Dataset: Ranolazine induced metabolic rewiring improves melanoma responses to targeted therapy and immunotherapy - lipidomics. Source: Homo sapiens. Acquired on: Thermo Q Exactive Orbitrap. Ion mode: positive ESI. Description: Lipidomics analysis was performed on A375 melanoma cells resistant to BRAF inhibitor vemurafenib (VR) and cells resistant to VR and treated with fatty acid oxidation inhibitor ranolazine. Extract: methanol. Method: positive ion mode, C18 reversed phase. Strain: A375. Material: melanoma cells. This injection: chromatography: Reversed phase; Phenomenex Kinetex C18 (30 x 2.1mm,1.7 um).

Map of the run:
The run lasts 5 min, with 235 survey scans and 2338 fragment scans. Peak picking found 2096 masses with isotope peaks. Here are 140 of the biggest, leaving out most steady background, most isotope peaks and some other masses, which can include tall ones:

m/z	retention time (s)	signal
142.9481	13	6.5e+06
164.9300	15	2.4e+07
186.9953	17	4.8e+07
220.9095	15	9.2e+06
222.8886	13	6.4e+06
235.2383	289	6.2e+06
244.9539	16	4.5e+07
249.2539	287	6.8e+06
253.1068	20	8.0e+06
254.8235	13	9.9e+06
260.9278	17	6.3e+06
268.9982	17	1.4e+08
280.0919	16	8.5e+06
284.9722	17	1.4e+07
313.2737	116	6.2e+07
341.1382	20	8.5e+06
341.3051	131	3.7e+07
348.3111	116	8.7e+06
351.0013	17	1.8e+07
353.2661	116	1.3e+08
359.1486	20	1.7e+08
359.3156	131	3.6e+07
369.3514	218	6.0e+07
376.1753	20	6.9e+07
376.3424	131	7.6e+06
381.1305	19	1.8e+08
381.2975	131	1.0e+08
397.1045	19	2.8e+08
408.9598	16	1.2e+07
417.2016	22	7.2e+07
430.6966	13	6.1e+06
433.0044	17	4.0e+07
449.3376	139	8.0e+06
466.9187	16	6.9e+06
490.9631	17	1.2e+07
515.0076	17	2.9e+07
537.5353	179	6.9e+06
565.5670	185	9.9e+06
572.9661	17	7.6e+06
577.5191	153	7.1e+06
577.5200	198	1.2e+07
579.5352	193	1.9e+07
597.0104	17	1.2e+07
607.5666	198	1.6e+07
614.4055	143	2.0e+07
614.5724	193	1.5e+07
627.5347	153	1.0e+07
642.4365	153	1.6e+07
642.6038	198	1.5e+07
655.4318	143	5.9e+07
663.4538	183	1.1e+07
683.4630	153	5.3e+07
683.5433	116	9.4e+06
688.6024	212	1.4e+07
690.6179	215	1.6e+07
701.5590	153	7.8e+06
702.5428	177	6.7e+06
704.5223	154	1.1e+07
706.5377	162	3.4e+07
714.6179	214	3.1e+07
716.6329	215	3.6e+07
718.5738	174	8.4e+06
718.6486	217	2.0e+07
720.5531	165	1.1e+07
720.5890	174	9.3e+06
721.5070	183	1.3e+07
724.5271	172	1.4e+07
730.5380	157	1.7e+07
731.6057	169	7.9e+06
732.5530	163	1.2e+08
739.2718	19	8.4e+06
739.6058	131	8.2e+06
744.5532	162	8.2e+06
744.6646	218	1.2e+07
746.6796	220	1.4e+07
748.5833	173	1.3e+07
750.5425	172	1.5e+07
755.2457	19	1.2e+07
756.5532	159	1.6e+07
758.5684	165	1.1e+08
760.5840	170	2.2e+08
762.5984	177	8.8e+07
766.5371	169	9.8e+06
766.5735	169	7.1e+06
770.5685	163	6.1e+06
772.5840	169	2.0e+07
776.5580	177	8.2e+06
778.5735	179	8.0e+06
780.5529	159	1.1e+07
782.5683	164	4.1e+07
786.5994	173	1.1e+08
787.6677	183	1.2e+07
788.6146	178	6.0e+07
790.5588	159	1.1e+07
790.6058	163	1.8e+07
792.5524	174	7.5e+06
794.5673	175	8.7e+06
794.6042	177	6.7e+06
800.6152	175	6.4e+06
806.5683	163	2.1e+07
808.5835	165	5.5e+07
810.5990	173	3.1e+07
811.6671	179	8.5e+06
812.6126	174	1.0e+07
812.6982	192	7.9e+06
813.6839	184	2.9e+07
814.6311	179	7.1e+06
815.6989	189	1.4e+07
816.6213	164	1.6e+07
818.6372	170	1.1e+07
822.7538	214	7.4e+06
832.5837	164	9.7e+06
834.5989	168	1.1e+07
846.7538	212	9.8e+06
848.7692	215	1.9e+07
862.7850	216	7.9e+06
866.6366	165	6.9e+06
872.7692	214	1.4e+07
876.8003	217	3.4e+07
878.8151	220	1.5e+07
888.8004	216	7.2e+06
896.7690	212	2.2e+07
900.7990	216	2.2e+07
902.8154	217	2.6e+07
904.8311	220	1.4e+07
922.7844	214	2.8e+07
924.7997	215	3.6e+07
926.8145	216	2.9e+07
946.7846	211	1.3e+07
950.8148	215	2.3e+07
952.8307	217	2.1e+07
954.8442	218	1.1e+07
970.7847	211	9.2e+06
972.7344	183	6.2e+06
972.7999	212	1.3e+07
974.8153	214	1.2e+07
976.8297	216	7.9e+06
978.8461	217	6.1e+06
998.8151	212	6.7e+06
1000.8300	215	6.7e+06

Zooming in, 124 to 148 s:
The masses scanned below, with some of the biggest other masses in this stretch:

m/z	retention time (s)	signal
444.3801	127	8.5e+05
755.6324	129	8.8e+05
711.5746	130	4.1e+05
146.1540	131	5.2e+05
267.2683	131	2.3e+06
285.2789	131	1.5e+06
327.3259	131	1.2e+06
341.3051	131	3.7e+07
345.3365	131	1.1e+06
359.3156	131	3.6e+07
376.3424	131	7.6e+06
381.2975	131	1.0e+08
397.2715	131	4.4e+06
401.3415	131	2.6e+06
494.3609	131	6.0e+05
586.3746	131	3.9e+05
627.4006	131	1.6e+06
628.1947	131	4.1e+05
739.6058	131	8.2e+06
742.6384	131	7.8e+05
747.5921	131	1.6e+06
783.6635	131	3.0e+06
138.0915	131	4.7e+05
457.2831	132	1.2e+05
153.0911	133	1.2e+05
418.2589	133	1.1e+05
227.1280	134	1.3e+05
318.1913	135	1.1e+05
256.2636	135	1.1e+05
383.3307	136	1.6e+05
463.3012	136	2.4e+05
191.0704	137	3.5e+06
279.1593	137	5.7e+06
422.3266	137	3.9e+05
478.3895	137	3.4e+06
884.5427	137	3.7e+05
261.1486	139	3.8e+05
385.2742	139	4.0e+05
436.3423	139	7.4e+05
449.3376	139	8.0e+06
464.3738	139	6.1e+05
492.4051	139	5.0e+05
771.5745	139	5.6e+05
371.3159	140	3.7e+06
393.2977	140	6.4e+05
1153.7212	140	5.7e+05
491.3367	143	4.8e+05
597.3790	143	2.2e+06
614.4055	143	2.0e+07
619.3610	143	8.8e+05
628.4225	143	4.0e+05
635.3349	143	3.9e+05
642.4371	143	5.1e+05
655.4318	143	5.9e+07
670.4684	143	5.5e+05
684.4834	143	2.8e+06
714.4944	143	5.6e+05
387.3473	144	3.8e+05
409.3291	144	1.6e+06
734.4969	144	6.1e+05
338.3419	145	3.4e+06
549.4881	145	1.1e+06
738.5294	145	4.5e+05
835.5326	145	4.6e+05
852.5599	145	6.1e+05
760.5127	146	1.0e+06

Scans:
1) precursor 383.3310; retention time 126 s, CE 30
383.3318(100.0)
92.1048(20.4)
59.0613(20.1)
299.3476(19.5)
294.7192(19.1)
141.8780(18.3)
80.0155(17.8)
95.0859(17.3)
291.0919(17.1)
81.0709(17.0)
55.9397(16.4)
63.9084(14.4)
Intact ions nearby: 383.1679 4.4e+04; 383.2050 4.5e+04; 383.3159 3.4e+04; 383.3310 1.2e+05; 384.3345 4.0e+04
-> Tentative composition C27H43O+. This ion alone may not settle the call. Much of the strong signal is not assigned to this ion. The spectrum may be mixed.

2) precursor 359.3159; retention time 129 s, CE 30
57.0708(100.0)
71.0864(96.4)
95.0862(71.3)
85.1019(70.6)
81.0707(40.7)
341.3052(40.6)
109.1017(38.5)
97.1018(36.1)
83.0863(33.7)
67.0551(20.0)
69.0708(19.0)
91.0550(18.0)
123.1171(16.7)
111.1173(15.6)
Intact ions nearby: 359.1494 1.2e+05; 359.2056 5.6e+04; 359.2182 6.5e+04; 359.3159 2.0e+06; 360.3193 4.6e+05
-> C21H42O4, seen as [M+H]+: MG 18:0.

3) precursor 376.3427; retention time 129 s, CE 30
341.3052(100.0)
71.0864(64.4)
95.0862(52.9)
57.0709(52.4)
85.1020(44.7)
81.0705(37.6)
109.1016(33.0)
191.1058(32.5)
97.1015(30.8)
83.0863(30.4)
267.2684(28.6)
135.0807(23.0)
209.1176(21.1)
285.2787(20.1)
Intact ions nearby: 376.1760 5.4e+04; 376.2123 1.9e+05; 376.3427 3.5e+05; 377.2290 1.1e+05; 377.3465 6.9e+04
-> Elutes with scan 2, and together they fit one molecule, C21H42O4, as [M+H]+ there and [M+NH4]+ here. Tentatively the lipid MG 18:0 (C21H42O4, [M+NH4]+).

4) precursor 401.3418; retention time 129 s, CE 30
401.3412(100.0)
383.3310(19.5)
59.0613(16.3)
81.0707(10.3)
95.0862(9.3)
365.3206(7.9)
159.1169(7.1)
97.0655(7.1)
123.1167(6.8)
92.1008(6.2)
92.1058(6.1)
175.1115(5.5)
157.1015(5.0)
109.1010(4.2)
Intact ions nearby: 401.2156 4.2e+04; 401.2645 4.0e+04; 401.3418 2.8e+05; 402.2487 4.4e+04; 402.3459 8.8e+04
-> By mass alone: 157.1015 C12H13+, 97.0655 C6H9O+, 95.0862 C7H11+, 81.0707 C6H9+, 59.0613 C2H7N2+.

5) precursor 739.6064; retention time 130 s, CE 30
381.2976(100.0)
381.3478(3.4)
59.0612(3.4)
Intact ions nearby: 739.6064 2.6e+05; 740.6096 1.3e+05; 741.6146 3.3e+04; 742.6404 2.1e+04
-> Appears at about the same time as scan 2, and together they fit one molecule, C21H42O4, as [M+H]+ there and [2M+Na]+ here. The ion is then C42H84NaO8+.

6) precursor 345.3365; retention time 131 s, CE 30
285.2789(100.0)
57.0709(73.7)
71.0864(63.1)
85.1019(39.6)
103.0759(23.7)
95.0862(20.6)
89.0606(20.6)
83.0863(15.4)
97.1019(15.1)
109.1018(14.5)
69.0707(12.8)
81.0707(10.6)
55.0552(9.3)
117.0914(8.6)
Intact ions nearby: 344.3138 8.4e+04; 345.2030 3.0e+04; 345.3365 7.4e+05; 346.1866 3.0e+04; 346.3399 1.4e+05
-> Tentative composition C21H45O3+. This ion alone may not settle the call.

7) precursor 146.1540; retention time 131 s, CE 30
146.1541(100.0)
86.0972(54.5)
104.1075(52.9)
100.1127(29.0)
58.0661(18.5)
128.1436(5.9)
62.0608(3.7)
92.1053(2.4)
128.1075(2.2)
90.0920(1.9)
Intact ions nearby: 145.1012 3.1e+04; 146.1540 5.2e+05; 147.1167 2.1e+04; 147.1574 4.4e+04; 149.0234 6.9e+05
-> Likely formula C8H19NO ([M+H]+, ion C8H20NO+). Likely class: Organonitrogen compounds.
Chance of each structure for C8H19NO [M+H]+:
  N-ethyl-N-propylpropan-1-amine oxide, CCC[N+]([O-])(CC)CCC 0.31
  CCCC[N+](C)([O-])CCC (in silico) 0.06
  not listed 0.63

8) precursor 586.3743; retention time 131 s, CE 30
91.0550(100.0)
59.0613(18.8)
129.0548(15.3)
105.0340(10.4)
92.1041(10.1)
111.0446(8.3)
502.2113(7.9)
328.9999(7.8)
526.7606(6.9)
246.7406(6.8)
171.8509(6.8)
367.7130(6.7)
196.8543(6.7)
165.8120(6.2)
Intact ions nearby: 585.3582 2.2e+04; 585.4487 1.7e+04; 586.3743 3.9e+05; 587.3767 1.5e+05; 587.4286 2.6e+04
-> Formula candidates: C34H52NO7+ 0.29. By mass alone: 111.0446 C6H7O2+, 91.0550 C7H7+, 59.0613 C2H7N2+.

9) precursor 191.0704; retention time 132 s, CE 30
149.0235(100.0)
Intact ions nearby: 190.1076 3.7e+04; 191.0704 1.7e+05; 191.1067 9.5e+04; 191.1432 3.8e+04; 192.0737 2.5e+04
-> The ion is C11H11O3+.
Chance of each structure for C11H12O4 [M+H-H2O]+:
  2-propoxycarbonylbenzoic acid, CCCOC(=O)c1ccccc1C(=O)O 0.19
  not listed 0.81

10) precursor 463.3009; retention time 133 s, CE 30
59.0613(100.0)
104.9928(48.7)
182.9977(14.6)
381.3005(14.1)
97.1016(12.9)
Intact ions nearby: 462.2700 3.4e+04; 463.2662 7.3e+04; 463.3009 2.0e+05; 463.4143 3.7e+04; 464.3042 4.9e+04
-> By mass alone: 97.1016 C7H13+, 59.0613 C2H7N2+.

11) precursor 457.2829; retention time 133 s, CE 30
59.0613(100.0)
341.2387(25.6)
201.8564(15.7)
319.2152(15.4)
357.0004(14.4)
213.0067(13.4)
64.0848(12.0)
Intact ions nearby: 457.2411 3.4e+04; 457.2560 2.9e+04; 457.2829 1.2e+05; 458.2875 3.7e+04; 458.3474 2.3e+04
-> Formula candidates: C23H42N2O5P+ 0.08. By mass alone: 59.0613 C2H7N2+.

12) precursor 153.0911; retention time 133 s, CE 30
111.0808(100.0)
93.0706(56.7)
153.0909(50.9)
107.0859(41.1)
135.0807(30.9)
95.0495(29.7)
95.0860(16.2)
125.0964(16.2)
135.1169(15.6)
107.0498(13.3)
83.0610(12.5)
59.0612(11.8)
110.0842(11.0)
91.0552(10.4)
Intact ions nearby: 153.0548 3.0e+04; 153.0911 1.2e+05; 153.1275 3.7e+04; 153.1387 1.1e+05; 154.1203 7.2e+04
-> The ion is C9H13O2+.

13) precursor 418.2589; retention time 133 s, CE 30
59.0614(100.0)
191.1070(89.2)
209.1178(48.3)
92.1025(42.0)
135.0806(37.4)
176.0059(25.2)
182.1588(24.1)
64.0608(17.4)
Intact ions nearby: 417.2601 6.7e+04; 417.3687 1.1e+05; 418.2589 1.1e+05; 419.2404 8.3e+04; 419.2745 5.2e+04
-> The ion is C24H36NO5+. This ion alone may not settle the call. Much of the strong signal is not assigned to this ion.

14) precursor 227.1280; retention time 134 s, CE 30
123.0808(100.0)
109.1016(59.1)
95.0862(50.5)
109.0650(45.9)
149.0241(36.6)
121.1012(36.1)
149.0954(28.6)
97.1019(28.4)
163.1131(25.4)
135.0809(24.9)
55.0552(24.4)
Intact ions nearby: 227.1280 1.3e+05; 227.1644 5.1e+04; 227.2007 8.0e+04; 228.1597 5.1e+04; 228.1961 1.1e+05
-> Likely formula C12H18O4 ([M+H]+, ion C12H19O4+).
Chance of each structure for C12H18O4 [M+H]+:
  [(2E,6E)-8-acetyloxyocta-2,6-dienyl] acetate, CC(=O)OCC=CCCC=CCOC(C)=O 0.22
  bis(prop-2-enyl) hexanedioate, C=CCOC(=O)CCCCC(=O)OCC=C 0.05
  CC1(O)C(=O)C2(C)CCC1(C)C(=O)C2(C)O 0.03
  not listed 0.70

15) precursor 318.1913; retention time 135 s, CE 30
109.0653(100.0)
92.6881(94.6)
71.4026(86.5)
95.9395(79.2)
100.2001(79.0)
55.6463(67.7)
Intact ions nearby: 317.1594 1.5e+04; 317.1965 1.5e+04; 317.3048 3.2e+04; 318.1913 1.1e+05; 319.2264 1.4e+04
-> Tentative composition C15H28NO6+. A better scan would help confirm this. Much of the strong signal is not assigned to this ion.

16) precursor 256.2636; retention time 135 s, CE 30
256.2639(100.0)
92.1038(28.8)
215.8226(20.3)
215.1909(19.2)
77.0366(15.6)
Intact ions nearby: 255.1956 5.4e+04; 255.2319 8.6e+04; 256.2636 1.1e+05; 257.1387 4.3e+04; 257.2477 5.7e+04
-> Tentative composition C16H34NO+.

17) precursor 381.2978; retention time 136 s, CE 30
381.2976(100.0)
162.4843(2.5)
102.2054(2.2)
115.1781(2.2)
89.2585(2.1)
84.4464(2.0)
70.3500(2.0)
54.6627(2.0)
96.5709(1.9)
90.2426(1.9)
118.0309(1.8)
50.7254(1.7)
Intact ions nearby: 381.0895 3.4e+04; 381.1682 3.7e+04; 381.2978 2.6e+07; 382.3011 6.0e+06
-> Appears at about the same time as scan 2, and together they fit one molecule, C21H42O4, as [M+H]+ there and [M+Na]+ here. The ion is then C21H42NaO4+.

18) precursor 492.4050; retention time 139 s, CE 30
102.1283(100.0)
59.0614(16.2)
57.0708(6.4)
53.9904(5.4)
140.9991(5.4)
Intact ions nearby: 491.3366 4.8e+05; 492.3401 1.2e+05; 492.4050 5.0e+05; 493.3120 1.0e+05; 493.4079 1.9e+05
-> Tentative composition C30H54NO4+.

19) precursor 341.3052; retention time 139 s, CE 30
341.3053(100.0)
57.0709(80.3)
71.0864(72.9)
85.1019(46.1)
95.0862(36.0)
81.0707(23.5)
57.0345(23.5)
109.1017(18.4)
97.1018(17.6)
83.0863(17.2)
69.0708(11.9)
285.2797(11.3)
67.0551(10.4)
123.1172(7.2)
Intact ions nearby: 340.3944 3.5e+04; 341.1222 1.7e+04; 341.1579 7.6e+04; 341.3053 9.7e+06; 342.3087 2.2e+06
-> Elutes with scan 2, and together they fit one molecule, C21H42O4, as [M+H]+ there and [M+H-H2O]+ here. So this ion is probably C21H41O3+.

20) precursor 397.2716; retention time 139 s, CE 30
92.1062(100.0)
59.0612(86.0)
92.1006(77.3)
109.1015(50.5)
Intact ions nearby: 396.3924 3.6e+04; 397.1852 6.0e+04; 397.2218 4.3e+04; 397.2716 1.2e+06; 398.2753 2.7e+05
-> Elutes with scan 2, and the two masses fit one molecule, C21H42O4, as [M+H]+ there and [M+K]+ here. So this ion is probably C21H42KO4+.

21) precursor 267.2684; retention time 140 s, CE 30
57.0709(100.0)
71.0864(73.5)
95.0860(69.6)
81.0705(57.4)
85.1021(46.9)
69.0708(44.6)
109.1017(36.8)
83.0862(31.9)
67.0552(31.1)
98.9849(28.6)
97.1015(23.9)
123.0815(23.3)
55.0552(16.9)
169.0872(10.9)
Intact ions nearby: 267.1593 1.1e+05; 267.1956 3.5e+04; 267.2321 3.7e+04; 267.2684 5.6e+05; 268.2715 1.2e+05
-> Fragment formulas: 71.0864 C5H11+, 57.0709 C4H9+. The ion is C18H35O+.

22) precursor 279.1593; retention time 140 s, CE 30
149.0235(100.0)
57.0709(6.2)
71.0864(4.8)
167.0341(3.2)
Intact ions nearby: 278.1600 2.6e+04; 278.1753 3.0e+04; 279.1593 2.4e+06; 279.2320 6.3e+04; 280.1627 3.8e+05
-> Tentatively MEHP, CCCCC(CC)COC(=O)c1ccccc1C(=O)O or a related isomer (C16H22O4, [M+H]+). Likely class: Benzene and substituted derivatives.
Chance of each structure for C16H22O4 [M+H]+:
  MEHP, CCCCC(CC)COC(=O)c1ccccc1C(=O)O 0.47
  Octyl hydrogen phthalate, CCCCCCCCOC(=O)c1ccccc1C(=O)O 0.04
  not listed 0.49

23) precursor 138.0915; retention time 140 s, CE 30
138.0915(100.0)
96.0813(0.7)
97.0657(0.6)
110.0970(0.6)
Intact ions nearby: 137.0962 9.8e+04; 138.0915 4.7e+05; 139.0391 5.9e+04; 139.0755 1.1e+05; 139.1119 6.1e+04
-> The ion is C8H12NO+.

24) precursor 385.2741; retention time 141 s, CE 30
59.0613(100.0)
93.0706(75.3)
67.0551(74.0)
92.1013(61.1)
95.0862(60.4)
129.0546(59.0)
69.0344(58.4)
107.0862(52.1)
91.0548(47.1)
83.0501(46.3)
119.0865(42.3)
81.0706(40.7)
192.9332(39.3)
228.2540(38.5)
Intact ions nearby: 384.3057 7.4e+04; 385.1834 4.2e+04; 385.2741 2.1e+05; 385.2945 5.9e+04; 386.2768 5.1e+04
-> The ion is C25H37O3+. A better scan would help confirm this. The spectrum may be mixed.

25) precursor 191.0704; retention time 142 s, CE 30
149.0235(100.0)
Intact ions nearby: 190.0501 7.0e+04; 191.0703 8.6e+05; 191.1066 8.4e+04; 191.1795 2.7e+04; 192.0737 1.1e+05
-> The ion is C11H11O3+.
Chance of each structure for C11H12O4 [M+H-H2O]+:
  2-propoxycarbonylbenzoic acid, CCCOC(=O)c1ccccc1C(=O)O 0.40
  not listed 0.60

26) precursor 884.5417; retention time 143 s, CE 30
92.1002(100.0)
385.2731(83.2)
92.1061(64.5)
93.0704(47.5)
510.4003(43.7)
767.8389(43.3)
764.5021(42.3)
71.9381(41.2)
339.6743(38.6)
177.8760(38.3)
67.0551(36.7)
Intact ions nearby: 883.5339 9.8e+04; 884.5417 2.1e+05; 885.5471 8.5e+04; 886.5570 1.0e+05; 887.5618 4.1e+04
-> Tentative composition C50H79NO10P+. A better scan would help confirm this. Much of the strong signal is not assigned to this ion.

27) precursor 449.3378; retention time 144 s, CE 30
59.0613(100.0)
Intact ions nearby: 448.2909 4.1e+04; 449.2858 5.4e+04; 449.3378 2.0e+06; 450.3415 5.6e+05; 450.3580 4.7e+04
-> Formula candidates: C26H45N2O4+ 0.75. The first would be C26H44N2O4 as [M+H]+. By mass alone: 59.0613 C2H7N2+.

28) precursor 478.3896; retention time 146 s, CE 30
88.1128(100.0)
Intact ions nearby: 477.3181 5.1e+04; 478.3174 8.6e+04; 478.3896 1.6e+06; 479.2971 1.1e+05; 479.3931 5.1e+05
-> Tentative composition C29H52NO4+. Likely class: Steroids and steroid derivatives.

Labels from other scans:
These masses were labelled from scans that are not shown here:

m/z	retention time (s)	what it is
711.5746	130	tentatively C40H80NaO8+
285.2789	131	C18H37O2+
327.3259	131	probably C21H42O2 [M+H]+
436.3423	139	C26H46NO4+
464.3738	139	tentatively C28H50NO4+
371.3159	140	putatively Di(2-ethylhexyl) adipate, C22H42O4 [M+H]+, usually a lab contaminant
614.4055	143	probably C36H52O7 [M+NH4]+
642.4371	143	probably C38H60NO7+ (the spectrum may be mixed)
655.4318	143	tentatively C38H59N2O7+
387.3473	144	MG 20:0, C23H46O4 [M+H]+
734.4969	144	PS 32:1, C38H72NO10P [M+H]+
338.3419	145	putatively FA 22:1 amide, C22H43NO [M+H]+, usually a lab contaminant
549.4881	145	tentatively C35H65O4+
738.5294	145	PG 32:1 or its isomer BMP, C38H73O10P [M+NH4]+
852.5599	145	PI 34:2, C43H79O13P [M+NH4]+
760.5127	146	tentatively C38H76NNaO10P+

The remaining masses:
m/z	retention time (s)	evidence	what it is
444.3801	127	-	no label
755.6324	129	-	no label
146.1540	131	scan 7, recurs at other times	probably C8H19NO [M+H]+ (perhaps background, or a peak's tail)
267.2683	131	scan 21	C18H35O+
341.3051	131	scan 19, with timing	probably [M+H-H2O]+ of the molecule that gives 359.3156 (putatively MG 18:0)
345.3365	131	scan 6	tentatively C21H45O3+
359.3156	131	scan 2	putatively MG 18:0, C21H42O4 [M+H]+
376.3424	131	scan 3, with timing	probably [M+NH4]+ of the molecule that gives 359.3156 (putatively MG 18:0)
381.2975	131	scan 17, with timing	probably [M+Na]+ of the molecule that gives 359.3156 (putatively MG 18:0)
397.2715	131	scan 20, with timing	probably [M+K]+ of the molecule that gives 359.3156 (putatively MG 18:0)
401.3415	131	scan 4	no label
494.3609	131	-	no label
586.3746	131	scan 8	no label
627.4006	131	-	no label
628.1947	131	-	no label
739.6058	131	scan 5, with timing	probably [2M+Na]+ of the molecule that gives 359.3156 (putatively MG 18:0)
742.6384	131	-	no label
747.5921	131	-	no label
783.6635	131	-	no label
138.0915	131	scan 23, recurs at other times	C8H12NO+ (perhaps background, or a peak's tail)
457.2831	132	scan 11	no label
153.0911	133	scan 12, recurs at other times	C9H13O2+ (perhaps background, or a peak's tail)
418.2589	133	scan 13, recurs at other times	probably C24H36NO5+ (the spectrum may be mixed) (perhaps background, or a peak's tail)
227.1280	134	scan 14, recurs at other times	probably C12H18O4 [M+H]+ (perhaps background, or a peak's tail)
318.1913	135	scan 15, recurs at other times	tentatively C15H28NO6+ (the spectrum may be mixed) (perhaps background, or a peak's tail)
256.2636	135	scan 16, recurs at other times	tentatively C16H34NO+ (perhaps background, or a peak's tail)
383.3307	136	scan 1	tentatively C27H43O+ (the spectrum may be mixed)
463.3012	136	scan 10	no label
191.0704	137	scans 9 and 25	C11H11O3+
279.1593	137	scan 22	tentatively MEHP or an isomer, C16H22O4 [M+H]+, usually a lab contaminant
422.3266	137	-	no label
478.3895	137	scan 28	tentatively C29H52NO4+
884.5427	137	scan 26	tentatively C50H79NO10P+ (the spectrum may be mixed)
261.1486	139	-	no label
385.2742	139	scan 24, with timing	C25H37O3+, probably an in-source fragment of the molecule that gives 884.5427 (tentatively C50H79NO10P+)
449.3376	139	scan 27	no label
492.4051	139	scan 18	tentatively C30H54NO4+
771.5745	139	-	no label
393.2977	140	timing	probably [M+Na]+ of the molecule that gives 371.3159 (putatively Di(2-ethylhexyl) adipate), usually a lab contaminant
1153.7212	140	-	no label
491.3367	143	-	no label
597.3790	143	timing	probably [M+H]+ of the molecule that gives 614.4055 (C36H52O7)
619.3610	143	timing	probably [M+Na]+ of the molecule that gives 614.4055 (C36H52O7)
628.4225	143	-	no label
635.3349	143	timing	probably [M+K]+ of the molecule that gives 614.4055 (C36H52O7)
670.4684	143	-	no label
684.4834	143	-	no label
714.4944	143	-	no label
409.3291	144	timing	probably [M+Na]+ of the molecule that gives 387.3473 (MG 20:0)
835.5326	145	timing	probably [M+H]+ of the molecule that gives 852.5599 (PI 34:2)

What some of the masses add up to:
- At 131 s, 6 masses probably come from one molecule, putatively MG 18:0 (C21H42O4): 359.3156 [M+H]+, 381.2975 [M+Na]+, 376.3424 [M+NH4]+, 397.2715 [M+K]+, 341.3051 [M+H-H2O]+ and 739.6058 [2M+Na]+.
- At 140 s, 2 masses probably come from one molecule, putatively Di(2-ethylhexyl) adipate (C22H42O4), usually a lab contaminant: 371.3159 [M+H]+ and 393.2977 [M+Na]+.
- At 143 s, 4 masses probably come from one molecule, C36H52O7: 614.4055 [M+NH4]+, 597.3790 [M+H]+, 619.3610 [M+Na]+ and 635.3349 [M+K]+.
- At 144 s, 2 masses probably come from one molecule, MG 20:0 (C23H46O4): 387.3473 [M+H]+ and 409.3291 [M+Na]+.
- At 145 s, 2 masses probably come from one molecule, PI 34:2 (C43H79O13P): 852.5599 [M+NH4]+ and 835.5326 [M+H]+.